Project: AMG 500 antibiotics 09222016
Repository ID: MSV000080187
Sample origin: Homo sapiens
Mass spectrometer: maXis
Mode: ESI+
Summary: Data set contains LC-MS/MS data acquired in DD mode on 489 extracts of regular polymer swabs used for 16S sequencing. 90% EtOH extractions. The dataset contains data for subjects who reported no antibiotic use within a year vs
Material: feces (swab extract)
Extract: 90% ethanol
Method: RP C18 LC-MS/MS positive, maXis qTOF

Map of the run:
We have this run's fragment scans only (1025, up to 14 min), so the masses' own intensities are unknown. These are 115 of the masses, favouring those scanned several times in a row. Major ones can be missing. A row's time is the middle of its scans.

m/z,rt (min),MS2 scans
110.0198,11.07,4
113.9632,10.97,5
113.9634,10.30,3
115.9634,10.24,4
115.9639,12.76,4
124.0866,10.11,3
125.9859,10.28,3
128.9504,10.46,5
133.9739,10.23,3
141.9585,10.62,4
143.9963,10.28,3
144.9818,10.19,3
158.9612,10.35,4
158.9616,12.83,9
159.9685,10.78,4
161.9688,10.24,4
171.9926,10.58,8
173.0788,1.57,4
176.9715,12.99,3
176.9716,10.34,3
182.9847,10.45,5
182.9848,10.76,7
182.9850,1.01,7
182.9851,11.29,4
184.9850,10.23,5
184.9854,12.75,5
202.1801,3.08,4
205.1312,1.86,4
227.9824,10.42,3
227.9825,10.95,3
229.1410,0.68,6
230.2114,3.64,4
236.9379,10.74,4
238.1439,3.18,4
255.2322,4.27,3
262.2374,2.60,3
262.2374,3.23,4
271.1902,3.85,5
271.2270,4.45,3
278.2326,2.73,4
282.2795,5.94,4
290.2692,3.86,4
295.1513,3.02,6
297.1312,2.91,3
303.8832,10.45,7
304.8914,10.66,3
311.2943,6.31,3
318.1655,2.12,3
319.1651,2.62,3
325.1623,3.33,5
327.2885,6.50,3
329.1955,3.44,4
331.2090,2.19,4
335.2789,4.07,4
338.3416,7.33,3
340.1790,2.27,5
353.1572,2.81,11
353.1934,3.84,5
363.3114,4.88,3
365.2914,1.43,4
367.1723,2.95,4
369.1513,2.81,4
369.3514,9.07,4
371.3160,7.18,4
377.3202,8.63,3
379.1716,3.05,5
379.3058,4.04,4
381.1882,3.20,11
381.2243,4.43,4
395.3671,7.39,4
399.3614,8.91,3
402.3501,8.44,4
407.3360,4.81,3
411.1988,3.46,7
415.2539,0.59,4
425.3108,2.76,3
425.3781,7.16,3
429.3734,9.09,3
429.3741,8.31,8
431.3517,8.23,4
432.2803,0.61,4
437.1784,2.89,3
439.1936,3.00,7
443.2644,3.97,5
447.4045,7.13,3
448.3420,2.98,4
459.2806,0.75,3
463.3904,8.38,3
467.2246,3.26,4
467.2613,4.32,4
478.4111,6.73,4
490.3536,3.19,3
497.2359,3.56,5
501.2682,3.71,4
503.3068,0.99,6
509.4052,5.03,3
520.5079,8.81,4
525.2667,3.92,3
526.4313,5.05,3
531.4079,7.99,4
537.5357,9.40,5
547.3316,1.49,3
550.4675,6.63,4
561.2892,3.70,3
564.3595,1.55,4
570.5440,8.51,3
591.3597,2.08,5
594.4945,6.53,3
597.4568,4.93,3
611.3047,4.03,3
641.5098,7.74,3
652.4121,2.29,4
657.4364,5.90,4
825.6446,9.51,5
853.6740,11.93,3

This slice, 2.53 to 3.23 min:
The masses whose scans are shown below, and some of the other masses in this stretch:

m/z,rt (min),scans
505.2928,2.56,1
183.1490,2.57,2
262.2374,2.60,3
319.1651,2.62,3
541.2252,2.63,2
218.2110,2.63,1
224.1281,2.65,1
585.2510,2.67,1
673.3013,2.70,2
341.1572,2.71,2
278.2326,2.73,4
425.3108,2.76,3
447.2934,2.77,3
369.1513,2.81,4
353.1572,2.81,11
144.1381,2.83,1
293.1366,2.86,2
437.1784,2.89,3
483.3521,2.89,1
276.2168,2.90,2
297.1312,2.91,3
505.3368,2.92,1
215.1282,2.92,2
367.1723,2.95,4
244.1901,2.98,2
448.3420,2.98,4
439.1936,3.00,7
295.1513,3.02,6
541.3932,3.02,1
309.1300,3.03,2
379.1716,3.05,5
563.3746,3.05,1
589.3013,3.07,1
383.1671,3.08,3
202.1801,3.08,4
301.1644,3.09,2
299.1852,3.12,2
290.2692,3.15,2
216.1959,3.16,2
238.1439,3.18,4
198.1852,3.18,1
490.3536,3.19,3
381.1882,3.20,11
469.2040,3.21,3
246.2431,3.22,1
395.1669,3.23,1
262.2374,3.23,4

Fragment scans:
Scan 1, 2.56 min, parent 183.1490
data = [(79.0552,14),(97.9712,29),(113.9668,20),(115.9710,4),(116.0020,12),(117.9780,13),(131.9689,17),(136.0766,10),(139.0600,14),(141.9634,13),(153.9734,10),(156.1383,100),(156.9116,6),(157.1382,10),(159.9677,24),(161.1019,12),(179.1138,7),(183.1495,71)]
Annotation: C10H19N2O+; most likely C10H18N2O as [M+H]+. No structure assigned.

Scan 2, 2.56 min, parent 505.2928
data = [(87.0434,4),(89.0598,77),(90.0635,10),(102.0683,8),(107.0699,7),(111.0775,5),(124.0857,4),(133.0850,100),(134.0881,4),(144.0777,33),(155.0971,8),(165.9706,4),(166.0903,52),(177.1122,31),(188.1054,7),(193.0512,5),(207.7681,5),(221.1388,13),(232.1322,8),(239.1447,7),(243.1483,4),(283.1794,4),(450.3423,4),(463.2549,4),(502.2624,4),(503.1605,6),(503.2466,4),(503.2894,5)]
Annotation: Low-mass fragments fit 107.0699 C4H11O3+, 89.0598 C4H9O2+. Often a marker: 89.0598 (polyethylene glycol unit); isomers are possible.

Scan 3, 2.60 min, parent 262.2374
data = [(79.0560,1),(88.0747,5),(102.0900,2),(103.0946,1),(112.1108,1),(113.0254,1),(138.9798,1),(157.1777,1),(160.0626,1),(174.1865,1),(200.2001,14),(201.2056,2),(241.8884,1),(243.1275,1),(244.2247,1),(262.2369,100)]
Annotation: C14H32NO3+; most likely C14H31NO3 as [M+H]+. No structure assigned. A better scan would help confirm this.
Peak assignments: m/z 88.0747 C4H10NO+ | m/z 200.2001 C12H26NO+ | m/z 262.2369 C14H32NO3+ (precursor)

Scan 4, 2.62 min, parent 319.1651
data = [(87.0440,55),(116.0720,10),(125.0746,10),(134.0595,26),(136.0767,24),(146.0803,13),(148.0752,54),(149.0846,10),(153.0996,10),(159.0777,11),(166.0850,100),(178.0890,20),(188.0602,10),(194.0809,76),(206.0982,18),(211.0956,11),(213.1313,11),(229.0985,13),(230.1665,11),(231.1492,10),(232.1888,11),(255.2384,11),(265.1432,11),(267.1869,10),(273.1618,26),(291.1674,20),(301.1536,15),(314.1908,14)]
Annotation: C17H23N2O4+; most likely C17H22N2O4 as [M+H]+. No structure assigned.
Peak assignments: m/z 87.0440 C4H7O2+ | m/z 134.0595 C8H8NO+ | m/z 146.0803 C6H12NO3+ | m/z 148.0752 C9H10NO+ | m/z 166.0850 C9H12NO2+ | m/z 194.0809 C10H12NO3+ | m/z 211.0956 C11H15O4+ | m/z 230.1665 C16H22O+• | m/z 231.1492 C14H19N2O+ | m/z 265.1432 C15H21O4+ | m/z 301.1536 C17H21N2O3+
Ranked candidates for C17H22N2O4 [M+H]+: CCc1c(Cc2[nH]c(C(=O)O)c(C)c2CC)[nH]c(C(=O)O)c1C 20% | not listed 80%

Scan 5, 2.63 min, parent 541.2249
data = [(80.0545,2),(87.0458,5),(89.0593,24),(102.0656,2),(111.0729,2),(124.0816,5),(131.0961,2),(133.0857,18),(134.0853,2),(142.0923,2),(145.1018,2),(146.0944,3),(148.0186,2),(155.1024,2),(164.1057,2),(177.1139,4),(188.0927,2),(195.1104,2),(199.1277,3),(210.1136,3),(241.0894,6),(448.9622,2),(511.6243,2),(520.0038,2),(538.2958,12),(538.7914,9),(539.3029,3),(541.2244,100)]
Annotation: Low-mass fragments fit 145.1018 C11H13+, 102.0656 C3H8N3O+, 89.0593 C4H9O2+. Often a marker: 89.0593 (polyethylene glycol unit); isomers are possible.

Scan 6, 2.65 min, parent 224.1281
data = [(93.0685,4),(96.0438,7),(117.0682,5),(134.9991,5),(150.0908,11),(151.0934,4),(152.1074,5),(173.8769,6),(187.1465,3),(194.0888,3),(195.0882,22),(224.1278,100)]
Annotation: Best ion formula, uncertain: C12H18NO3+.
Peak assignments: m/z 96.0438 C5H6NO+ | m/z 150.0908 C9H12NO+ | m/z 152.1074 C9H14NO+ | m/z 195.0882 C10H13NO3+• | m/z 224.1278 C12H18NO3+ (precursor)

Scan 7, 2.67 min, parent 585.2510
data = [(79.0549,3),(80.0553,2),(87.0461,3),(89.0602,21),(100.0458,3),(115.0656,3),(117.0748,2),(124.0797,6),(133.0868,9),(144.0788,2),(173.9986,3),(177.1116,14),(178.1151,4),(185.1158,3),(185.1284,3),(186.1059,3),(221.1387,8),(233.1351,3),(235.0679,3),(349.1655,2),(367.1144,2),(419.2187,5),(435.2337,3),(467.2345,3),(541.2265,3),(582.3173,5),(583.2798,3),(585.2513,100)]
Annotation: Low-mass fragments fit 89.0602 C4H9O2+, 79.0549 C6H7+. Often a marker: 89.0602 (polyethylene glycol unit); isomers are possible.

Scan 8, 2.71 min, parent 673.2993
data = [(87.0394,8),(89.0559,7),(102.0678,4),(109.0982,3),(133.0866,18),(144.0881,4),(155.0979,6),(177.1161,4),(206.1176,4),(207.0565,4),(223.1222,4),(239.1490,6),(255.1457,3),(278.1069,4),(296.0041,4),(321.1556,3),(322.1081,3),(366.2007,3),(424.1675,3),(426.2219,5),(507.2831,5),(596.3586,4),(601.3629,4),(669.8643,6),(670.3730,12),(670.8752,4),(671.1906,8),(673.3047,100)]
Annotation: Best ion formula, uncertain: C30H50NaO15+. A better scan would help confirm this.

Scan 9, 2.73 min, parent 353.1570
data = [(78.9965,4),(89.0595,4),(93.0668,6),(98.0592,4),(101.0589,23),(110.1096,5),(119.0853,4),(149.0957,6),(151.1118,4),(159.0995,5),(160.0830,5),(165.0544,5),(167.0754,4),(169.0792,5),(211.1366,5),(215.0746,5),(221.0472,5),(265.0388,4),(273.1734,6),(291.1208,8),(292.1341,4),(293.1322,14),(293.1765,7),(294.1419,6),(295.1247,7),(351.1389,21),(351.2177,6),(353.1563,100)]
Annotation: Best ion formula, uncertain: C16H26NaO7+.

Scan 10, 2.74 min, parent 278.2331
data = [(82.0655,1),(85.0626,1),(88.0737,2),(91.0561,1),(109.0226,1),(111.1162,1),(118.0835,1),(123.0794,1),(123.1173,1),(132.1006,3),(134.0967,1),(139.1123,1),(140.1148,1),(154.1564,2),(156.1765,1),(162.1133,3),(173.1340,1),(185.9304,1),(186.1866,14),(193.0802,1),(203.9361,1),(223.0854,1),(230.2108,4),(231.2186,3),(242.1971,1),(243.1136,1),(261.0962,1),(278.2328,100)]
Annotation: Composition C14H32NO4+; not identified further. A better scan would help confirm this.

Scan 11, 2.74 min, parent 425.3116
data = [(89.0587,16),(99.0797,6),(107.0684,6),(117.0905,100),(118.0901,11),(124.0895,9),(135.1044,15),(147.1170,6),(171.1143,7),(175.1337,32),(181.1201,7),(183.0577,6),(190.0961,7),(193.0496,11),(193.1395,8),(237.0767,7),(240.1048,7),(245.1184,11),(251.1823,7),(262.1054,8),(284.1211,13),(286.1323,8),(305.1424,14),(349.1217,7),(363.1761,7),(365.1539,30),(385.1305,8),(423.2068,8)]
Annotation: [M+H]+ of C21H44O8, probably PPG (7), CC(O)COC(C)COC(C)COC(C)COC(C)COC(C)COC(C)CO.

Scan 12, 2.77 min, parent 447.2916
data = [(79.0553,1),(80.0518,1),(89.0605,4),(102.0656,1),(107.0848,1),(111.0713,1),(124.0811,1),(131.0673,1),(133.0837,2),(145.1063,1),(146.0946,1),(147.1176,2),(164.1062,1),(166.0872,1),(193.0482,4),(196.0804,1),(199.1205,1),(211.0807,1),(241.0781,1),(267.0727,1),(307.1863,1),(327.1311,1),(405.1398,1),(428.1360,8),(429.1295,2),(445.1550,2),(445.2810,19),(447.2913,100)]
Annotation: Appears at about the same time as scan 11, and the two masses fit one molecule, C21H44O8, as [M+H]+ there and [M+Na]+ here. So this ion is probably C21H44NaO8+.

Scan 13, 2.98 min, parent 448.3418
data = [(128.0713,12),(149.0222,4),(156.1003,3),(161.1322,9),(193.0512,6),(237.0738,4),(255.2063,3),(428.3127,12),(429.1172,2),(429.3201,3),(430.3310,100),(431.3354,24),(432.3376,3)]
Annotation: Composition C27H46NO4+; not identified further. Likely class: Steroids and steroid derivatives.
Peak assignments: m/z 128.0713 C6H10NO2+ | m/z 161.1322 C12H17+ | m/z 430.3310 C27H44NO3+

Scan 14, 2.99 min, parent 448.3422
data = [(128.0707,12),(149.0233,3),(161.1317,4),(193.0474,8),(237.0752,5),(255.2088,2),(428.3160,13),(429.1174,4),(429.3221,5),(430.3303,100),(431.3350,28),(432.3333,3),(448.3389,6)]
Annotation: Composition C27H46NO4+; not identified further. Likely class: Steroids and steroid derivatives.
Peak assignments: m/z 128.0707 C6H10NO2+ | m/z 161.1317 C12H17+ | m/z 430.3303 C27H44NO3+ | m/z 448.3389 C27H46NO4+ (precursor)

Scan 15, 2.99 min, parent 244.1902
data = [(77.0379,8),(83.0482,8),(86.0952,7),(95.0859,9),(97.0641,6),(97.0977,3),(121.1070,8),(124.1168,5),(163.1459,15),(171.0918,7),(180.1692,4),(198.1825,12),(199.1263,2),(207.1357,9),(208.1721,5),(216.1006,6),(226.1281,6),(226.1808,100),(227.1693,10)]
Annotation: C13H26NO3+; most likely C13H25NO3 as [M+H]+. No structure assigned.
Peak assignments: m/z 77.0379 C6H5+ | m/z 83.0482 C5H7O+ | m/z 95.0859 C7H11+ | m/z 97.0641 C6H9O+ | m/z 226.1808 C13H24NO2+
Ranked candidates for C13H25NO3 [M+H]+: N-Undecanoylglycine, CCCCCCCCCCC(=O)NCC(=O)O 36% | not listed 64%

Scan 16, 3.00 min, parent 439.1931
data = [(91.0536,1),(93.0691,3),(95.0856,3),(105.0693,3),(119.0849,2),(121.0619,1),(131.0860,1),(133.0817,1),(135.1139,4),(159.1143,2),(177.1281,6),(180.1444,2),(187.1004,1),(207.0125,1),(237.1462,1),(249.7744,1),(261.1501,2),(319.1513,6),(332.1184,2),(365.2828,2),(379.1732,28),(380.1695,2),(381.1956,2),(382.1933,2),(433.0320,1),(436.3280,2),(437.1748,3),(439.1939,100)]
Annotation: Composition C20H32NaO9+; not identified further.
Peak assignments: m/z 91.0536 C7H7+ | m/z 93.0691 C7H9+ | m/z 95.0856 C7H11+ | m/z 105.0693 C8H9+ | m/z 119.0849 C9H11+ | m/z 121.0619 C6H10NaO+ | m/z 131.0860 C10H11+ | m/z 207.0125 C6H7O8+ | m/z 237.1462 C12H22NaO3+ | m/z 439.1939 C20H32NaO9+ (precursor)

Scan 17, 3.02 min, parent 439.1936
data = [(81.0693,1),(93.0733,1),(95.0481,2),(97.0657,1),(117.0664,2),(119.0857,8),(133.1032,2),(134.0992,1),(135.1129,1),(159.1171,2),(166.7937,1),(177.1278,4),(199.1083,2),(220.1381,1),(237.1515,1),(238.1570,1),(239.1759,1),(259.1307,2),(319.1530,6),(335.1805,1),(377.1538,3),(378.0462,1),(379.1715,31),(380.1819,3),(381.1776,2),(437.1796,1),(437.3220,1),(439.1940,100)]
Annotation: C20H32NaO9+; most likely C20H32O9 as [M+Na]+. No structure assigned. Likely class: Carboxylic acids and derivatives.
Peak assignments: m/z 95.0481 C6H7O+ | m/z 119.0857 C9H11+ | m/z 159.1171 C12H15+ | m/z 177.1278 C12H17O+ | m/z 199.1083 C12H16NaO+ | m/z 259.1307 C14H20NaO3+ | m/z 319.1530 C18H23O5+ | m/z 377.1538 C18H26NaO7+ | m/z 379.1715 C18H28NaO7+ | m/z 439.1940 C20H32NaO9+ (precursor)
Ranked candidates for C20H32O9 [M+Na]+: CCCCC(OC(C)=O)C(OC(C)=O)C(OC(C)=O)C(CCCC=O)OC(C)=O 8% | CC(=O)OC(C)CC(CC(CC1CC(OC(C)=O)CCO1)OC(C)=O)OC(C)=O 7% | not listed 85%

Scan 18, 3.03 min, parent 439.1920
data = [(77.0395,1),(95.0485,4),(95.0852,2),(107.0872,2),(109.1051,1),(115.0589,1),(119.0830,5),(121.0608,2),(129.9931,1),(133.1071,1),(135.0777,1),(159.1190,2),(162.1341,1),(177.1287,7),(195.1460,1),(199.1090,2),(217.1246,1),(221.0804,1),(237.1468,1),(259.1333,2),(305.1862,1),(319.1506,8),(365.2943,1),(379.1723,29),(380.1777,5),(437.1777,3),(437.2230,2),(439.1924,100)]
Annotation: C20H32NaO9+; most likely C20H32O9 as [M+Na]+. No structure assigned. Likely class: Carboxylic acids and derivatives.
Peak assignments: m/z 95.0485 C6H7O+ | m/z 95.0852 C7H11+ | m/z 199.1090 C12H16NaO+ | m/z 319.1506 C16H24NaO5+ | m/z 379.1723 C18H28NaO7+ | m/z 439.1924 C20H32NaO9+ (precursor)
Ranked candidates for C20H32O9 [M+Na]+: CCCCC(OC(C)=O)C(OC(C)=O)C(OC(C)=O)C(CCCC=O)OC(C)=O 8% | CC(=O)OC(C)CC(CC(CC1CC(OC(C)=O)CCO1)OC(C)=O)OC(C)=O 7% | not listed 85%

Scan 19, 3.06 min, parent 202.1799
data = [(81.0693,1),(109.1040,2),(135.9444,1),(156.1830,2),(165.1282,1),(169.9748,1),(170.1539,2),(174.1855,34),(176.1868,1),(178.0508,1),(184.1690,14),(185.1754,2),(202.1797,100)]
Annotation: C11H24NO2+; most likely C11H23NO2 as [M+H]+. No structure assigned.
Peak assignments: m/z 170.1539 C10H20NO+ | m/z 174.1855 C10H24NO+ | m/z 184.1690 C11H22NO+ | m/z 202.1797 C11H24NO2+ (precursor)
Ranked candidates for C11H23NO2 [M+H]+: CCCCCCCCN(C=O)CCO (in silico) 18% | not listed 82%

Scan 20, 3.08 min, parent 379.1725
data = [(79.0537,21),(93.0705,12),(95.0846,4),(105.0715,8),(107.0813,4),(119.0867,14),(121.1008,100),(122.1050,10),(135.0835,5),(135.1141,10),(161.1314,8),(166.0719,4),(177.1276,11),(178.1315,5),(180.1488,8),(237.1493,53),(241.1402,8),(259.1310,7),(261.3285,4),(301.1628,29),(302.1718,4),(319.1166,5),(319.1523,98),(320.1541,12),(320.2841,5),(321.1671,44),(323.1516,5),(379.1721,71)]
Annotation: C18H28NaO7+; most likely C18H28O7 as [M+Na]+. No structure assigned. Likely class: Carboxylic acids and derivatives.
Peak assignments: m/z 79.0537 C6H7+ | m/z 93.0705 C7H9+ | m/z 95.0846 C7H11+ | m/z 121.1008 C9H13+ | m/z 161.1314 C12H17+ | m/z 177.1276 C12H17O+ | m/z 237.1493 C14H21O3+ | m/z 241.1402 C11H22NaO4+ | m/z 379.1721 C18H28NaO7+ (precursor)

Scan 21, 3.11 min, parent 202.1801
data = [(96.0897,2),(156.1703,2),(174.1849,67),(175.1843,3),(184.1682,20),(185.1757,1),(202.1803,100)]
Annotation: C11H24NO2+; most likely C11H23NO2 as [M+H]+. No structure assigned.
Peak assignments: m/z 174.1849 C10H24NO+ | m/z 184.1682 C11H22NO+ | m/z 202.1803 C11H24NO2+ (precursor)
Ranked candidates for C11H23NO2 [M+H]+: CCCCCCCCN(C=O)CCO (in silico) 18% | not listed 82%

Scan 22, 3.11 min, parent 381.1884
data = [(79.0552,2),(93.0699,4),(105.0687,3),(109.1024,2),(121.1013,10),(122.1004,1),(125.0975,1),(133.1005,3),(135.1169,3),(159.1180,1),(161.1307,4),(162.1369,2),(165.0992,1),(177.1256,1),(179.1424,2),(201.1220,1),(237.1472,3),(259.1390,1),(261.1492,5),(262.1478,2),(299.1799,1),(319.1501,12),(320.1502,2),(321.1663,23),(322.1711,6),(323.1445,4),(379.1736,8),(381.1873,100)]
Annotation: C18H30NaO7+; most likely C18H30O7 as [M+Na]+. No structure assigned.
Peak assignments: m/z 93.0699 C7H9+ | m/z 105.0687 C8H9+ | m/z 121.1013 C9H13+ | m/z 133.1005 C10H13+ | m/z 135.1169 C10H15+ | m/z 177.1256 C10H18NaO+ | m/z 179.1424 C12H19O+ | m/z 237.1472 C14H21O3+ | m/z 261.1492 C16H21O3+ | m/z 319.1501 C16H24NaO5+ | m/z 321.1663 C16H26NaO5+ | m/z 323.1445 C15H24NaO6+ | m/z 381.1873 C18H30NaO7+ (precursor)
Ranked candidates for C18H30O7 [M+Na]+: 2-[6-(2,4-diacetyloxybutyl)-3-methyloxan-2-yl]ethyl acetate, CC(=O)OCCC(CC1CCC(C)C(CCOC(C)=O)O1)OC(C)=O 16% | not listed 84%

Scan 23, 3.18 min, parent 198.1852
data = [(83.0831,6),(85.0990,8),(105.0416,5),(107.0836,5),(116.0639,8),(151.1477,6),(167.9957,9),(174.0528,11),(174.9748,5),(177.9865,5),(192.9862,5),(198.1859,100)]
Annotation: Best ion formula, uncertain: C12H24NO+.

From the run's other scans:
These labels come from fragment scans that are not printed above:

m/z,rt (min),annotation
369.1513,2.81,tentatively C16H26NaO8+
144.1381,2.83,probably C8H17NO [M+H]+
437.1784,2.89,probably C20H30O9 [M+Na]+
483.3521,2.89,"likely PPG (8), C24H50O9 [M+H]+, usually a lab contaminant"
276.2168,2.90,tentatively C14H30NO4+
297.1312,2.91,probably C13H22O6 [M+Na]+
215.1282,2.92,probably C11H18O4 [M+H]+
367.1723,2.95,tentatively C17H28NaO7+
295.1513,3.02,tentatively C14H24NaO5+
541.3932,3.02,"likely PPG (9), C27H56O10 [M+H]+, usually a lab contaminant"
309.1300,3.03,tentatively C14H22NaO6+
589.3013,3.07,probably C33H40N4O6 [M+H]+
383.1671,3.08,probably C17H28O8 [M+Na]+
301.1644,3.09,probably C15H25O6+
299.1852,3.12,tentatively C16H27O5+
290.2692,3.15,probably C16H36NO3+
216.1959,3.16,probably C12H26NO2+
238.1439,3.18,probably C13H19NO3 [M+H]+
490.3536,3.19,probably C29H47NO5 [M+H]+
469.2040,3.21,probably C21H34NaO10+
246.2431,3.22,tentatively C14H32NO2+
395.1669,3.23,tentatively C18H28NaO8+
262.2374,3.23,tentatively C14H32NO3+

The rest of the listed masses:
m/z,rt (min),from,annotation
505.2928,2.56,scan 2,unassigned
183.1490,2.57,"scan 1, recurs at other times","probably C10H18N2O [M+H]+ (perhaps background, or a peak's tail)"
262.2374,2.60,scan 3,probably C14H31NO3 [M+H]+
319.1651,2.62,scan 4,probably C17H22N2O4 [M+H]+
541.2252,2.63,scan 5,unassigned
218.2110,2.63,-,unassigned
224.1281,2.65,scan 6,tentatively C12H18NO3+
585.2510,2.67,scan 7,unassigned
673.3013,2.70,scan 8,tentatively C30H50NaO15+
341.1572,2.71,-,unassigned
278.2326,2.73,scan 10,probably C14H32NO4+
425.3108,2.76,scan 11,"likely PPG (7), C21H44O8 [M+H]+, usually a lab contaminant"
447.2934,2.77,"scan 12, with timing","probably [M+Na]+ of the molecule that gives 425.3108 (likely PPG (7)), usually a lab contaminant"
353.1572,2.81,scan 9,tentatively C16H26NaO7+
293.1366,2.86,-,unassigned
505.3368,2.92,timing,"probably [M+Na]+ of the molecule that gives 483.3521 (likely PPG (8)), usually a lab contaminant"
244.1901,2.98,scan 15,probably C13H25NO3 [M+H]+
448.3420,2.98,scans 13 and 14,C27H46NO4+
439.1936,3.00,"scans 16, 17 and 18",probably C20H32O9 [M+Na]+
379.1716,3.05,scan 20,probably C18H28O7 [M+Na]+
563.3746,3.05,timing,"probably [M+Na]+ of the molecule that gives 541.3932 (likely PPG (9)), usually a lab contaminant"
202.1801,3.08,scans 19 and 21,probably C11H23NO2 [M+H]+
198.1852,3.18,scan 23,tentatively C12H24NO+
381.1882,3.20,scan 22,probably C18H30O7 [M+Na]+

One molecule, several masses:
- At 2.76 min, 2 masses probably come from one molecule, likely PPG (7) (C21H44O8), usually a lab contaminant: 425.3108 [M+H]+ and 447.2934 [M+Na]+.
- At 2.89 min, 2 masses probably come from one molecule, likely PPG (8) (C24H50O9), usually a lab contaminant: 483.3521 [M+H]+ and 505.3368 [M+Na]+.
- At 3.02 min, 2 masses probably come from one molecule, likely PPG (9) (C27H56O10), usually a lab contaminant: 541.3932 [M+H]+ and 563.3746 [M+Na]+.